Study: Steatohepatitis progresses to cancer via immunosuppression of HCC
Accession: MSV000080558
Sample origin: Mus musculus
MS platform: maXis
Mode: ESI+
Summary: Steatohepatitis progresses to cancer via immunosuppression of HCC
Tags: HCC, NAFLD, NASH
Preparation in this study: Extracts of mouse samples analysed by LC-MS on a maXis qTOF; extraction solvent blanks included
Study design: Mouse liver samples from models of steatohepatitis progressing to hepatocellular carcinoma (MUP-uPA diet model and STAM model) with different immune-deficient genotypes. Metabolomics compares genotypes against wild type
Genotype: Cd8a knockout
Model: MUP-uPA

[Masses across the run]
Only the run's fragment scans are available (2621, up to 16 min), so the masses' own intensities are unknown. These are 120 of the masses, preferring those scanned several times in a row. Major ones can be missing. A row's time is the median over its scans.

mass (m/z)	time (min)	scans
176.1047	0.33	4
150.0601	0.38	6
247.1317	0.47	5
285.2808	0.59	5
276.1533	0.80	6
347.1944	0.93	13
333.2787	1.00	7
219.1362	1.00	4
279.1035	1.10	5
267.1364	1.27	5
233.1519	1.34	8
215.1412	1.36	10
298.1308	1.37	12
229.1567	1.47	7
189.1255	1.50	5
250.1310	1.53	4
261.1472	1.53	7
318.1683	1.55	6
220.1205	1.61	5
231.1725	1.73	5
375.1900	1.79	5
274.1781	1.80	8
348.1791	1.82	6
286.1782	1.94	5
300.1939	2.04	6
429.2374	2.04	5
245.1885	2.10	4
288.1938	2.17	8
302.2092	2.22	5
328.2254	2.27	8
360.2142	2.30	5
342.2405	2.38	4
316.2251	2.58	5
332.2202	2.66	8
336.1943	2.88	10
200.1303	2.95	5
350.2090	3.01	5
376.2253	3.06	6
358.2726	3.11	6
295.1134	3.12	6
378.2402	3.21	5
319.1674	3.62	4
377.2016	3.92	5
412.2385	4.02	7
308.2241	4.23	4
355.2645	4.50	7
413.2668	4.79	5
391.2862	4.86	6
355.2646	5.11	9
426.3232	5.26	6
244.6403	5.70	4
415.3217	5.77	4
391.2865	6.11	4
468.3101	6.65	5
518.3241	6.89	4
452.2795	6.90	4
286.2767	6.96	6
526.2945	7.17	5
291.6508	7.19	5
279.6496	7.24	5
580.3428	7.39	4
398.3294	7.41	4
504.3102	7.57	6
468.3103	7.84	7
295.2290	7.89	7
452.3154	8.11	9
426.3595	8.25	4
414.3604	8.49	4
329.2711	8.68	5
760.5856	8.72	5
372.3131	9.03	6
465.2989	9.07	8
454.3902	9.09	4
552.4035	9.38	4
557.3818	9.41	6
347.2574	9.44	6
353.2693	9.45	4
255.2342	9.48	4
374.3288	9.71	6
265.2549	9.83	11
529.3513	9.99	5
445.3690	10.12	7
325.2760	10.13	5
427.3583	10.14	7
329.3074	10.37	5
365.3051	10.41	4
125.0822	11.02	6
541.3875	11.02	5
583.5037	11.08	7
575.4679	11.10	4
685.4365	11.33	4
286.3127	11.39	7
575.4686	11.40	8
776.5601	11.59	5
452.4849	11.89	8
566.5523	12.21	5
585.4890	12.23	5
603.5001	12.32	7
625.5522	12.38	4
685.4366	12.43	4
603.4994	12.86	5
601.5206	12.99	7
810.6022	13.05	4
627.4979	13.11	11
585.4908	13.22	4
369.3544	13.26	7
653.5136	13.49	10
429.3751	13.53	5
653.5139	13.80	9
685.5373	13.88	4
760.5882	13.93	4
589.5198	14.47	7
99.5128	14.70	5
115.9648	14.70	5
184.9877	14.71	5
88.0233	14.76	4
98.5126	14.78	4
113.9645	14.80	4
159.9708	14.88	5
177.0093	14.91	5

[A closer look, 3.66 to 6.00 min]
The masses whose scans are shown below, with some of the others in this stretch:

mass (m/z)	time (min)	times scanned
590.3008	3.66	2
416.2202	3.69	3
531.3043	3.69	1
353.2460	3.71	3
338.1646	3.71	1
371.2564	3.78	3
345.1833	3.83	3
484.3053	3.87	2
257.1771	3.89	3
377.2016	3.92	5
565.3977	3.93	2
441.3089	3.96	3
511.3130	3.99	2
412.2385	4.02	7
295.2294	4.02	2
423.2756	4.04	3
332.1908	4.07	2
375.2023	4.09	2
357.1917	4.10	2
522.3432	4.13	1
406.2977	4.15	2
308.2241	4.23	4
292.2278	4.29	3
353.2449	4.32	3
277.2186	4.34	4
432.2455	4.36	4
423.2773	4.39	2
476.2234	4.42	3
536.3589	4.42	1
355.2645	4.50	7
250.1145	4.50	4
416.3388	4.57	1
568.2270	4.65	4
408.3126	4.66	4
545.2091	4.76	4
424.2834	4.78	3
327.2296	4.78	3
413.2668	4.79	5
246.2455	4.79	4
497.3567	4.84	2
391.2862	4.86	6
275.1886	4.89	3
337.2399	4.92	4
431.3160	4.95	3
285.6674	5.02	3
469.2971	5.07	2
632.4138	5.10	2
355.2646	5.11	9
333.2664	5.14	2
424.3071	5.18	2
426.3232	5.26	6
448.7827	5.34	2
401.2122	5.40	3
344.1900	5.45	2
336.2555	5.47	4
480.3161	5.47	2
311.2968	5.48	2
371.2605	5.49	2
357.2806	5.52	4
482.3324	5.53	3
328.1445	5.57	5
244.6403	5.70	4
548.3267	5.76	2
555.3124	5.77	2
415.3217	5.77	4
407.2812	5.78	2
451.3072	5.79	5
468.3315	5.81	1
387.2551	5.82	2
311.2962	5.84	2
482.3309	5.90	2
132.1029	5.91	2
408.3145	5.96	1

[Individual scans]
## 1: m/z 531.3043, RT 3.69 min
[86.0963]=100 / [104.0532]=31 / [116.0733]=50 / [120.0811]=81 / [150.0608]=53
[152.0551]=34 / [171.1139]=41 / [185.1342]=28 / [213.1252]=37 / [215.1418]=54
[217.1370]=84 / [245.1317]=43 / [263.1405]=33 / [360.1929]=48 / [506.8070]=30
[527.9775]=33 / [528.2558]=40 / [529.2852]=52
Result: Low-mass fragments fit 120.0811 C8H10N+, 86.0963 C5H12N+.

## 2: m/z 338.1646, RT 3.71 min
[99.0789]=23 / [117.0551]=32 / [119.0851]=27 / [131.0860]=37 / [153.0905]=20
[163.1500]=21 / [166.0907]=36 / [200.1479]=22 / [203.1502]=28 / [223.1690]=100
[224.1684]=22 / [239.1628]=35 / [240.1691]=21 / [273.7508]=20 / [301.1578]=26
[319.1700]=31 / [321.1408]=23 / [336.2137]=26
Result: Ion formula probably C14H28NO6S+. This ion alone may not settle the call.

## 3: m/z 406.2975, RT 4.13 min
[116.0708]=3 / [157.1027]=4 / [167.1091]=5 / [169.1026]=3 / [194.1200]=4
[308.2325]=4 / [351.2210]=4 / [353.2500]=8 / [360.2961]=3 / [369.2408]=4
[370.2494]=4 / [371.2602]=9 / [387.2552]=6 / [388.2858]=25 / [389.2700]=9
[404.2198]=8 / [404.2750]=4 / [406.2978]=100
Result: Composition C24H40NO4+; not identified further. Estimated probability 0.98.
Assigned peaks:
406.2978 precursor
389.2700 C24H37O4+ (NH3 lost)
388.2858 C24H38NO3+ (H2O lost)
371.2602 C24H35O3+ (H2O + NH3 lost)
353.2500 C24H33O2+ (2 H2O + NH3 lost)
169.1026 C13H13+
157.1027 C12H13+
116.0708 C5H10NO2+

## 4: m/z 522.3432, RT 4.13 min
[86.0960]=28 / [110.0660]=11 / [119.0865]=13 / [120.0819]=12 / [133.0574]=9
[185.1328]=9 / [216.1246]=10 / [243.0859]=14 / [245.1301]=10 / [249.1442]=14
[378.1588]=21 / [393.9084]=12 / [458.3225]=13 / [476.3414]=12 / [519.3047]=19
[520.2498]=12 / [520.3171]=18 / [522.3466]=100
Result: Low-mass fragments fit 120.0819 C8H10N+, 119.0865 C9H11+, 86.0960 C5H12N+.

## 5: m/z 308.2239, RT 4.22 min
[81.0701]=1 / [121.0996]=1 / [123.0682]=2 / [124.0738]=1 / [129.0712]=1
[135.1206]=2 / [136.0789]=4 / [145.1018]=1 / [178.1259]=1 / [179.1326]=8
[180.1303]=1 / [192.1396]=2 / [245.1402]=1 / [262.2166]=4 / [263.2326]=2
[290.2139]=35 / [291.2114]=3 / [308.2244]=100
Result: Ion C18H30NO3+, likely [M+H]+ of C18H29NO3; structure open. Estimated probability 0.94.
Assigned peaks:
308.2244 precursor
290.2139 C18H28NO2+ (H2O lost)
262.2166 C17H28NO+ (CH2O2 lost)
192.1396 C12H18NO+
145.1018 C11H13+

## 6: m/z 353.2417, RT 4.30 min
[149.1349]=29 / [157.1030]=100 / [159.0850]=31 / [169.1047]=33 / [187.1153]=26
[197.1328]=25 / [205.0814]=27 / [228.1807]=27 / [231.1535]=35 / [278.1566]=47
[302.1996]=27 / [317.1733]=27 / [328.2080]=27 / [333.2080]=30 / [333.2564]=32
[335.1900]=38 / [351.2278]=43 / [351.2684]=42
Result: No confident match or formula.

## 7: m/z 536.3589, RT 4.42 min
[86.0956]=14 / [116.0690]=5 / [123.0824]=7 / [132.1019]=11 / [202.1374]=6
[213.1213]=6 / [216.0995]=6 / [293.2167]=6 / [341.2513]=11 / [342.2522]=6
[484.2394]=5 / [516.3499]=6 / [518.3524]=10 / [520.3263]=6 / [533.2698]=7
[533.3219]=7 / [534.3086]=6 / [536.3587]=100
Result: Ion formula probably C30H50NO7+. This ion alone may not settle the call.

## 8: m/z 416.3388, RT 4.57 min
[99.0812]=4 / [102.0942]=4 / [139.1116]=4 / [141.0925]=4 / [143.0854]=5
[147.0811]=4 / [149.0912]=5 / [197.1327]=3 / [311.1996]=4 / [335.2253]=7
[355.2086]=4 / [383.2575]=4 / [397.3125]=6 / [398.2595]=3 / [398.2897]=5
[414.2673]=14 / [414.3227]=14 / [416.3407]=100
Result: Low-mass fragments fit 149.0912 C5H13N2O3+, 141.0925 C8H13O2+.

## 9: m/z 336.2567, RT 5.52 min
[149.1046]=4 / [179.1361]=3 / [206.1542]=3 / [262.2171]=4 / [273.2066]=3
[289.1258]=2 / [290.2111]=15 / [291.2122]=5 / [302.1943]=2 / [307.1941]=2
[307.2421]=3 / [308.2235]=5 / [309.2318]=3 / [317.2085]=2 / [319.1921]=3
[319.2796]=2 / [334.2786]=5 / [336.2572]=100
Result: Ion formula probably C20H34NO3+. A better scan would help confirm this.

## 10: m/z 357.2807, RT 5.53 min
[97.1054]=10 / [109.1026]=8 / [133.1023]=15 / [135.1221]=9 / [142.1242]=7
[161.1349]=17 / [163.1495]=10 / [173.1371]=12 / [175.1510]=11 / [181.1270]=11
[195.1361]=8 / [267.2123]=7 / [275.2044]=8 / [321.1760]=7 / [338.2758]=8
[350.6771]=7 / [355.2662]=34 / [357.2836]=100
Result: Ion formula probably C24H37O2+.

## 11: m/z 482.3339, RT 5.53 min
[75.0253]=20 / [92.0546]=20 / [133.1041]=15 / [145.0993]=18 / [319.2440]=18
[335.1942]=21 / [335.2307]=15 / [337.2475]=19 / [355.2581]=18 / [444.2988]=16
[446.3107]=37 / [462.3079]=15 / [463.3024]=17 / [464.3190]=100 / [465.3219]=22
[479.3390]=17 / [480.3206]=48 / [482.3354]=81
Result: [M+H]+ of C27H47NO4S; a weak lead is CSCCNC(=O)CCC(C)C1CCC2C3C(O)CC4CC(O)CCC4(C)C3CC(O)C12C or something close to it. Estimated probability 0.51. Class: Steroids and steroid derivatives. A better scan would help confirm this.
Assigned peaks:
482.3354 precursor
464.3190 C27H46NO3S+ (H2O lost)
446.3107 C27H44NO2S+ (2 H2O lost)
133.1041 C7H17S+
92.0546 C3H10NS+
75.0253 C3H7S+
Candidates for C27H47NO4S [M+H]+, with the chance of each:
CSCCNC(=O)CCC(C)C1CCC2C3C(O)CC4CC(O)CCC4(C)C3CC(O)C12C: 0.33
CSCCNC(=O)CCC(C)C1CCC2C3C(O)C(O)C4CC(O)CCC4(C)C3CCC12C: 0.10
none of these: 0.57

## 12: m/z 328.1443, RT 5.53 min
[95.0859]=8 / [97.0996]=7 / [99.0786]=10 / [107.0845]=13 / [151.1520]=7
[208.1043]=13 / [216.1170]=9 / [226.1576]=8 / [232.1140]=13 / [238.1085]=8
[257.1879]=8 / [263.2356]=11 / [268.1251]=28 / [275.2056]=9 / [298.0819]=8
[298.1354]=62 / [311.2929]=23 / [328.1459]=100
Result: Neutral losses: CH2O to 298.1354. Low-mass fragments fit 95.0859 C7H11+.

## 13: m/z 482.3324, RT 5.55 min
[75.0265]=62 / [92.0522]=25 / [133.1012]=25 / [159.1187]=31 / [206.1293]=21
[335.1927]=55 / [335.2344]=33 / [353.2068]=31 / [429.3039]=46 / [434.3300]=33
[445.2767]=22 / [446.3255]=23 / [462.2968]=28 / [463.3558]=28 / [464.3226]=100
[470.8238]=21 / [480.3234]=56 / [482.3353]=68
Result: [M+H]+ of C27H47NO4S; a weak lead is CSCCNC(=O)CCC(C)C1CCC2C3C(O)CC4CC(O)CCC4(C)C3CC(O)C12C or something close to it. Estimated probability 0.52. Class: Steroids and steroid derivatives. A better scan would help confirm this.
Assigned peaks:
482.3353 precursor
464.3226 C27H46NO3S+ (H2O lost)
446.3255 C27H44NO4+
429.3039 C24H45O4S+ (C3H3N lost)
159.1187 C12H15+
133.1012 C10H13+
92.0522 C3H10NS+
75.0265 C3H7S+
Candidates for C27H47NO4S [M+H]+, with the chance of each:
CSCCNC(=O)CCC(C)C1CCC2C3C(O)CC4CC(O)CCC4(C)C3CC(O)C12C: 0.37
CSCCNC(=O)CCC(C)C1CCC2C3C(O)C(O)C4CC(O)CCC4(C)C3CCC12C: 0.11
none of these: 0.52

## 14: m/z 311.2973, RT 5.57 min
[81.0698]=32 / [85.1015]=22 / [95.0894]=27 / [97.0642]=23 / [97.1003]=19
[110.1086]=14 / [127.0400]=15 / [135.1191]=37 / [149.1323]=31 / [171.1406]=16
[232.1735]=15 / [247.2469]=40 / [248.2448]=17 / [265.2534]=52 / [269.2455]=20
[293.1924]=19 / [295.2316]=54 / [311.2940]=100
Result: Ion formula probably C20H39O2+. A better scan would help confirm this. Much of the strong signal is not assigned to this ion.

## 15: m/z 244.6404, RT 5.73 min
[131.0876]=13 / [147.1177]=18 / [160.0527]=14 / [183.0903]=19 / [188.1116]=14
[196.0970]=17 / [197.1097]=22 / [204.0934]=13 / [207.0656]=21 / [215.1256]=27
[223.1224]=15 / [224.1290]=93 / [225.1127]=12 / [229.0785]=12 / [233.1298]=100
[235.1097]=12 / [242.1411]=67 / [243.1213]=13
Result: Unassigned.

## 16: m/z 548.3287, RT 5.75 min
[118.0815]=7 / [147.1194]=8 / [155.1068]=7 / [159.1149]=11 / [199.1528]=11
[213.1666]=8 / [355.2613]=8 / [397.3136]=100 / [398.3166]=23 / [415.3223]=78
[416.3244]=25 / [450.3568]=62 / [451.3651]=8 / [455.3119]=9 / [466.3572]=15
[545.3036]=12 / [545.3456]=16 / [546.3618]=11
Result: Ion formula probably C27H50NO8S+. A better scan would help confirm this. Estimated probability 0.86.
Assigned peaks:
466.3572 C27H48NO5+ (H2O3S lost)
415.3223 C24H47O3S+
397.3136 C24H45O2S+
355.2613 C24H35O2+
213.1666 C13H25S+
199.1528 C12H23S+
155.1068 C9H15O2+
147.1194 C8H19S+

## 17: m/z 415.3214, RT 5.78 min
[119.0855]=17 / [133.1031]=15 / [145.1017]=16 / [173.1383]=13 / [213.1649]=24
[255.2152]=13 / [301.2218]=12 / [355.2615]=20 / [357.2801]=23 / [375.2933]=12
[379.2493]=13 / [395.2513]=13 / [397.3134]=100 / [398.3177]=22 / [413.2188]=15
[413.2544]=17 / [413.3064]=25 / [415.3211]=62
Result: Composition C27H43O3+; not identified further. Estimated probability 0.92.
Assigned peaks:
415.3211 precursor
397.3134 C27H41O2+ (H2O lost)
375.2933 C24H39O3+ (C3H4 lost)
357.2801 C24H37O2+ (C3H6O lost)
355.2615 C24H35O2+ (C3H8O lost)
213.1649 C16H21+
145.1017 C11H13+
133.1031 C10H13+
119.0855 C9H11+

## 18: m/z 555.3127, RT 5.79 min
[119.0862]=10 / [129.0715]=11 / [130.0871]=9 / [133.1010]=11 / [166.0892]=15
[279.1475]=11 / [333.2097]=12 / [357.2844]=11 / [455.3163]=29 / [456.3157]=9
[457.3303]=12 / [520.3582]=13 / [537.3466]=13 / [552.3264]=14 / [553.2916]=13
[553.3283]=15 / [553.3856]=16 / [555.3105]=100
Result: Low-mass fragments fit 119.0862 C9H11+.

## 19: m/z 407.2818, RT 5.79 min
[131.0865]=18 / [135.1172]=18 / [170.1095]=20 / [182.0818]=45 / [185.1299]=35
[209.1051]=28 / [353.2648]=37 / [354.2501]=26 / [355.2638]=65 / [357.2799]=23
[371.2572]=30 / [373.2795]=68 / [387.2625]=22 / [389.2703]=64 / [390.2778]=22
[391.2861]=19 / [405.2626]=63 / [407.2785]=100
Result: Ion formula probably C24H39O5+.

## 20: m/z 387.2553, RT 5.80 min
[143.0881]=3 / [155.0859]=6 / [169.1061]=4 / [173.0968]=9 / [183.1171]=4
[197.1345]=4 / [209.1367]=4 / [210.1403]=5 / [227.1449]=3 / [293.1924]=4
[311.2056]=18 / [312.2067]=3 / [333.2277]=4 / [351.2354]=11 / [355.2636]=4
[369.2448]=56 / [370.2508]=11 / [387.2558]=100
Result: Composition C24H35O4+; not identified further. Estimated probability 1.00.
Assigned peaks:
387.2558 precursor
369.2448 C24H33O3+ (H2O lost)
351.2354 C24H31O2+ (2 H2O lost)
293.1924 C21H25O+
227.1449 C16H19O+
197.1345 C15H17+
183.1171 C14H15+
173.0968 C12H13O+
155.0859 C12H11+

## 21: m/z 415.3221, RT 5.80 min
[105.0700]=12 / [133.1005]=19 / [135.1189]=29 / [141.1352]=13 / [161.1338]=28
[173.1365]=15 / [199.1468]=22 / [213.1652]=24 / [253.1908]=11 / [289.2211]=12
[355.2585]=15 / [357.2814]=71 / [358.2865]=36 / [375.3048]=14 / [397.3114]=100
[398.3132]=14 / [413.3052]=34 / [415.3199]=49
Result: Composition C27H43O3+; not identified further. Estimated probability 1.00. Class: Steroids and steroid derivatives.
Assigned peaks:
415.3199 precursor
397.3114 C27H41O2+ (H2O lost)
357.2814 C24H37O2+ (C3H6O lost)
213.1652 C16H21+
161.1338 C12H17+
133.1005 C10H13+
105.0700 C8H9+

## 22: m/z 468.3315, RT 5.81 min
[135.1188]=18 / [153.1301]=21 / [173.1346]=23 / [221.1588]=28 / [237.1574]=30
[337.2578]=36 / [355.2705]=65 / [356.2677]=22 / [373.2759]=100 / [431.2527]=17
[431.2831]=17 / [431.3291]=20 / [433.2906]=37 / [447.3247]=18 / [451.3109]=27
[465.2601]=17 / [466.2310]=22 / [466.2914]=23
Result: Ion formula probably C26H46NO6+. A better scan would help confirm this. Estimated probability 0.88.
Assigned peaks:
451.3109 C26H43O6+ (NH3 lost)
373.2759 C24H37O3+
337.2578 C17H37O6+
173.1346 C13H17+

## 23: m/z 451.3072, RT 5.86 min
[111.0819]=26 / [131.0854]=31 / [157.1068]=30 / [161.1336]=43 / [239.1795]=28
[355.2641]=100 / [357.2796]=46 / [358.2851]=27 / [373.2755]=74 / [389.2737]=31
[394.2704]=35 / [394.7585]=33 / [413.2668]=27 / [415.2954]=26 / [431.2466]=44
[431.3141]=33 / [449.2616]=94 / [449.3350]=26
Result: Ion formula probably C26H43O6+.

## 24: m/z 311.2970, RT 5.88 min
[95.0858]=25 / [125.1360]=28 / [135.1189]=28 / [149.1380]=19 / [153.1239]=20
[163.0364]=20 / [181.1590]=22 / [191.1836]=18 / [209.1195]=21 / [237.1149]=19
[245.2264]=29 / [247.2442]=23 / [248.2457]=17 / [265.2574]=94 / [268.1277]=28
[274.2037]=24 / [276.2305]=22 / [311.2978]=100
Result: Ion formula probably C20H39O2+. Much of the strong signal is not assigned to this ion.

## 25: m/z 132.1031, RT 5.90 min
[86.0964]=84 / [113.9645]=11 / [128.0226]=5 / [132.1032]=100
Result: Ion C6H14NO2+, likely [M+H]+ of C6H13NO2; structure open. Estimated probability 0.93. Class: Carboxylic acids and derivatives.
Assigned peaks:
132.1032 precursor
86.0964 C5H12N+ (CH2O2 lost)

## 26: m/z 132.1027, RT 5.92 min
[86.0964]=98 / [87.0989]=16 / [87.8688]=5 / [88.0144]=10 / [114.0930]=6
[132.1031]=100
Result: Ion C6H14NO2+, likely [M+H]+ of C6H13NO2; structure open. Estimated probability 0.98. Class: Carboxylic acids and derivatives.
Assigned peaks:
132.1031 precursor
114.0930 C6H12NO+ (H2O lost)
86.0964 C5H12N+ (CH2O2 lost)
Candidates for C6H13NO2 [M+H]+, with the chance of each:
Isoleucine, CCC(C)C(N)C(=O)O: 0.30
none of these: 0.70

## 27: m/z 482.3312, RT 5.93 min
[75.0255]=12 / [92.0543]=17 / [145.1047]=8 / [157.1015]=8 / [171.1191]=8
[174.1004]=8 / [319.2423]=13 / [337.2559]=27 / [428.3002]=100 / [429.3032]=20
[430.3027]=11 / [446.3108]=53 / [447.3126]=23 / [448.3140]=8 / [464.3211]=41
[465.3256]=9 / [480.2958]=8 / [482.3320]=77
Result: [M+H]+ of C27H47NO4S; a weak lead is CSCCNC(=O)CCC(C)C1CCC2C3C(O)CC4CC(O)CCC4(C)C3CC(O)C12C or something close to it. Estimated probability 0.52. Class: Steroids and steroid derivatives.
Assigned peaks:
482.3320 precursor
464.3211 C27H46NO3S+ (H2O lost)
446.3108 C27H44NO2S+ (2 H2O lost)
428.3002 C27H42NOS+ (3 H2O lost)
319.2423 C24H31+
157.1015 C12H13+
145.1047 C8H17S+
92.0543 C3H10NS+
75.0255 C3H7S+
Candidates for C27H47NO4S [M+H]+, with the chance of each:
CSCCNC(=O)CCC(C)C1CCC2C3C(O)CC4CC(O)CCC4(C)C3CC(O)C12C: 0.41
CSCCNC(=O)CCC(C)C1CCC2C3C(O)C(O)C4CC(O)CCC4(C)C3CCC12C: 0.12
none of these: 0.47

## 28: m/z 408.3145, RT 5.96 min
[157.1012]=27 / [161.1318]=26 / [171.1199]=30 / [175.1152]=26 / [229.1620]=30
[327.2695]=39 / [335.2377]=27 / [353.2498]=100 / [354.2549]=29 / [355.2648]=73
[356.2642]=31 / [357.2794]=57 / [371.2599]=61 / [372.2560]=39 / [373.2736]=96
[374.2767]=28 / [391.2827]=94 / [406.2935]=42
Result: Ion formula probably C24H42NO4+.

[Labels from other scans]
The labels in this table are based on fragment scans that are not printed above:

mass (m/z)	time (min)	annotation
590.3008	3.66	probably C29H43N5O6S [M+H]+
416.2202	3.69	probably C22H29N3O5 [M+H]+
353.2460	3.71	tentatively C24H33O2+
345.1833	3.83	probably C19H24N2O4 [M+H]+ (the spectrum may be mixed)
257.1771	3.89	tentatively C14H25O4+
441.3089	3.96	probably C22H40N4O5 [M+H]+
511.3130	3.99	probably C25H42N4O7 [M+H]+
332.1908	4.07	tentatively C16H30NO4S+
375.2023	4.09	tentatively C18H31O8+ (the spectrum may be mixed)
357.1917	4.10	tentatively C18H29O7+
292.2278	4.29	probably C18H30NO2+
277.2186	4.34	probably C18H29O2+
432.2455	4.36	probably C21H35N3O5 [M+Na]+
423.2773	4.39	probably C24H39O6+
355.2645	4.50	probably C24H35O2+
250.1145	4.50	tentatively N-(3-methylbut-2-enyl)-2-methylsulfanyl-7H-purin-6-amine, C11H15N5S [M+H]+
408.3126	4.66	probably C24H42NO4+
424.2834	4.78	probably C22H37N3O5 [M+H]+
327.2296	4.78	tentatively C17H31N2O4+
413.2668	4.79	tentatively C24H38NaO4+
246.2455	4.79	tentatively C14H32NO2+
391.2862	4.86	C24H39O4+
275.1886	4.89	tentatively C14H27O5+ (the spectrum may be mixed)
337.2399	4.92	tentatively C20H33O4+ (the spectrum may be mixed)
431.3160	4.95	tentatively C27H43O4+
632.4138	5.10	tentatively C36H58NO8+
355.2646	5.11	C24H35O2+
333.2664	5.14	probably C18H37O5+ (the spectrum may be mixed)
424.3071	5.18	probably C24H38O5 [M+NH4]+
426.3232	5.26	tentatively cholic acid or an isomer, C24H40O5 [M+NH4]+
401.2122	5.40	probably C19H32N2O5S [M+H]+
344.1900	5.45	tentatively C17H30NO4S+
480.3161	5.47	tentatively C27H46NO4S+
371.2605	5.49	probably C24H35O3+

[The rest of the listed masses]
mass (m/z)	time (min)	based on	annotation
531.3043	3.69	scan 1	unknown
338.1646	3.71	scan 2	tentatively C14H28NO6S+
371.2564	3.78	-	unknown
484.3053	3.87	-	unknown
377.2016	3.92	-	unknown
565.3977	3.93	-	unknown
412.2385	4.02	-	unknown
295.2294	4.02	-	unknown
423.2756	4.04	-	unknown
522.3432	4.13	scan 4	unknown
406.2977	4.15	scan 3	C24H40NO4+
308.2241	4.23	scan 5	probably C18H29NO3 [M+H]+
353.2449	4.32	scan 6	unknown
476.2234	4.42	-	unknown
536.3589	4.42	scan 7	tentatively C30H50NO7+
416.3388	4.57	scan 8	unknown
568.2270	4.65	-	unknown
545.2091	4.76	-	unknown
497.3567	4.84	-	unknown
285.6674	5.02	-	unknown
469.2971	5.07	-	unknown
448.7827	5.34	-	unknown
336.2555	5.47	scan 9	tentatively C20H34NO3+
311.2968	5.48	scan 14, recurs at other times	tentatively C20H39O2+ (the spectrum may be mixed) (perhaps background, or a peak's tail)
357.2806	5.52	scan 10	tentatively C24H37O2+
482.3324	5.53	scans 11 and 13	tentatively CSCCNC(=O)CCC(C)C1CCC2C3C(O)CC4CC(O)CCC4(C)C3CC(O)C12C or an isomer, C27H47NO4S [M+H]+
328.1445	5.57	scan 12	unknown
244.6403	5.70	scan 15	unknown
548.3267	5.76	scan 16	tentatively C27H50NO8S+
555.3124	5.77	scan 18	unknown
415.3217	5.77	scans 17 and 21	C27H43O3+
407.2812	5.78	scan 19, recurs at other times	tentatively C24H39O5+ (perhaps background, or a peak's tail)
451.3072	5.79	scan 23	tentatively C26H43O6+
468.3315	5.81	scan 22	tentatively C26H46NO6+
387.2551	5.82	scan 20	C24H35O4+
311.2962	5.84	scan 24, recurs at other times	tentatively C20H39O2+ (the spectrum may be mixed) (perhaps background, or a peak's tail)
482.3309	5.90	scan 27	tentatively CSCCNC(=O)CCC(C)C1CCC2C3C(O)CC4CC(O)CCC4(C)C3CC(O)C12C or an isomer, C27H47NO4S [M+H]+
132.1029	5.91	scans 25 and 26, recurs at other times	probably C6H13NO2 [M+H]+ (perhaps background, or a peak's tail)
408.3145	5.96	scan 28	tentatively C24H42NO4+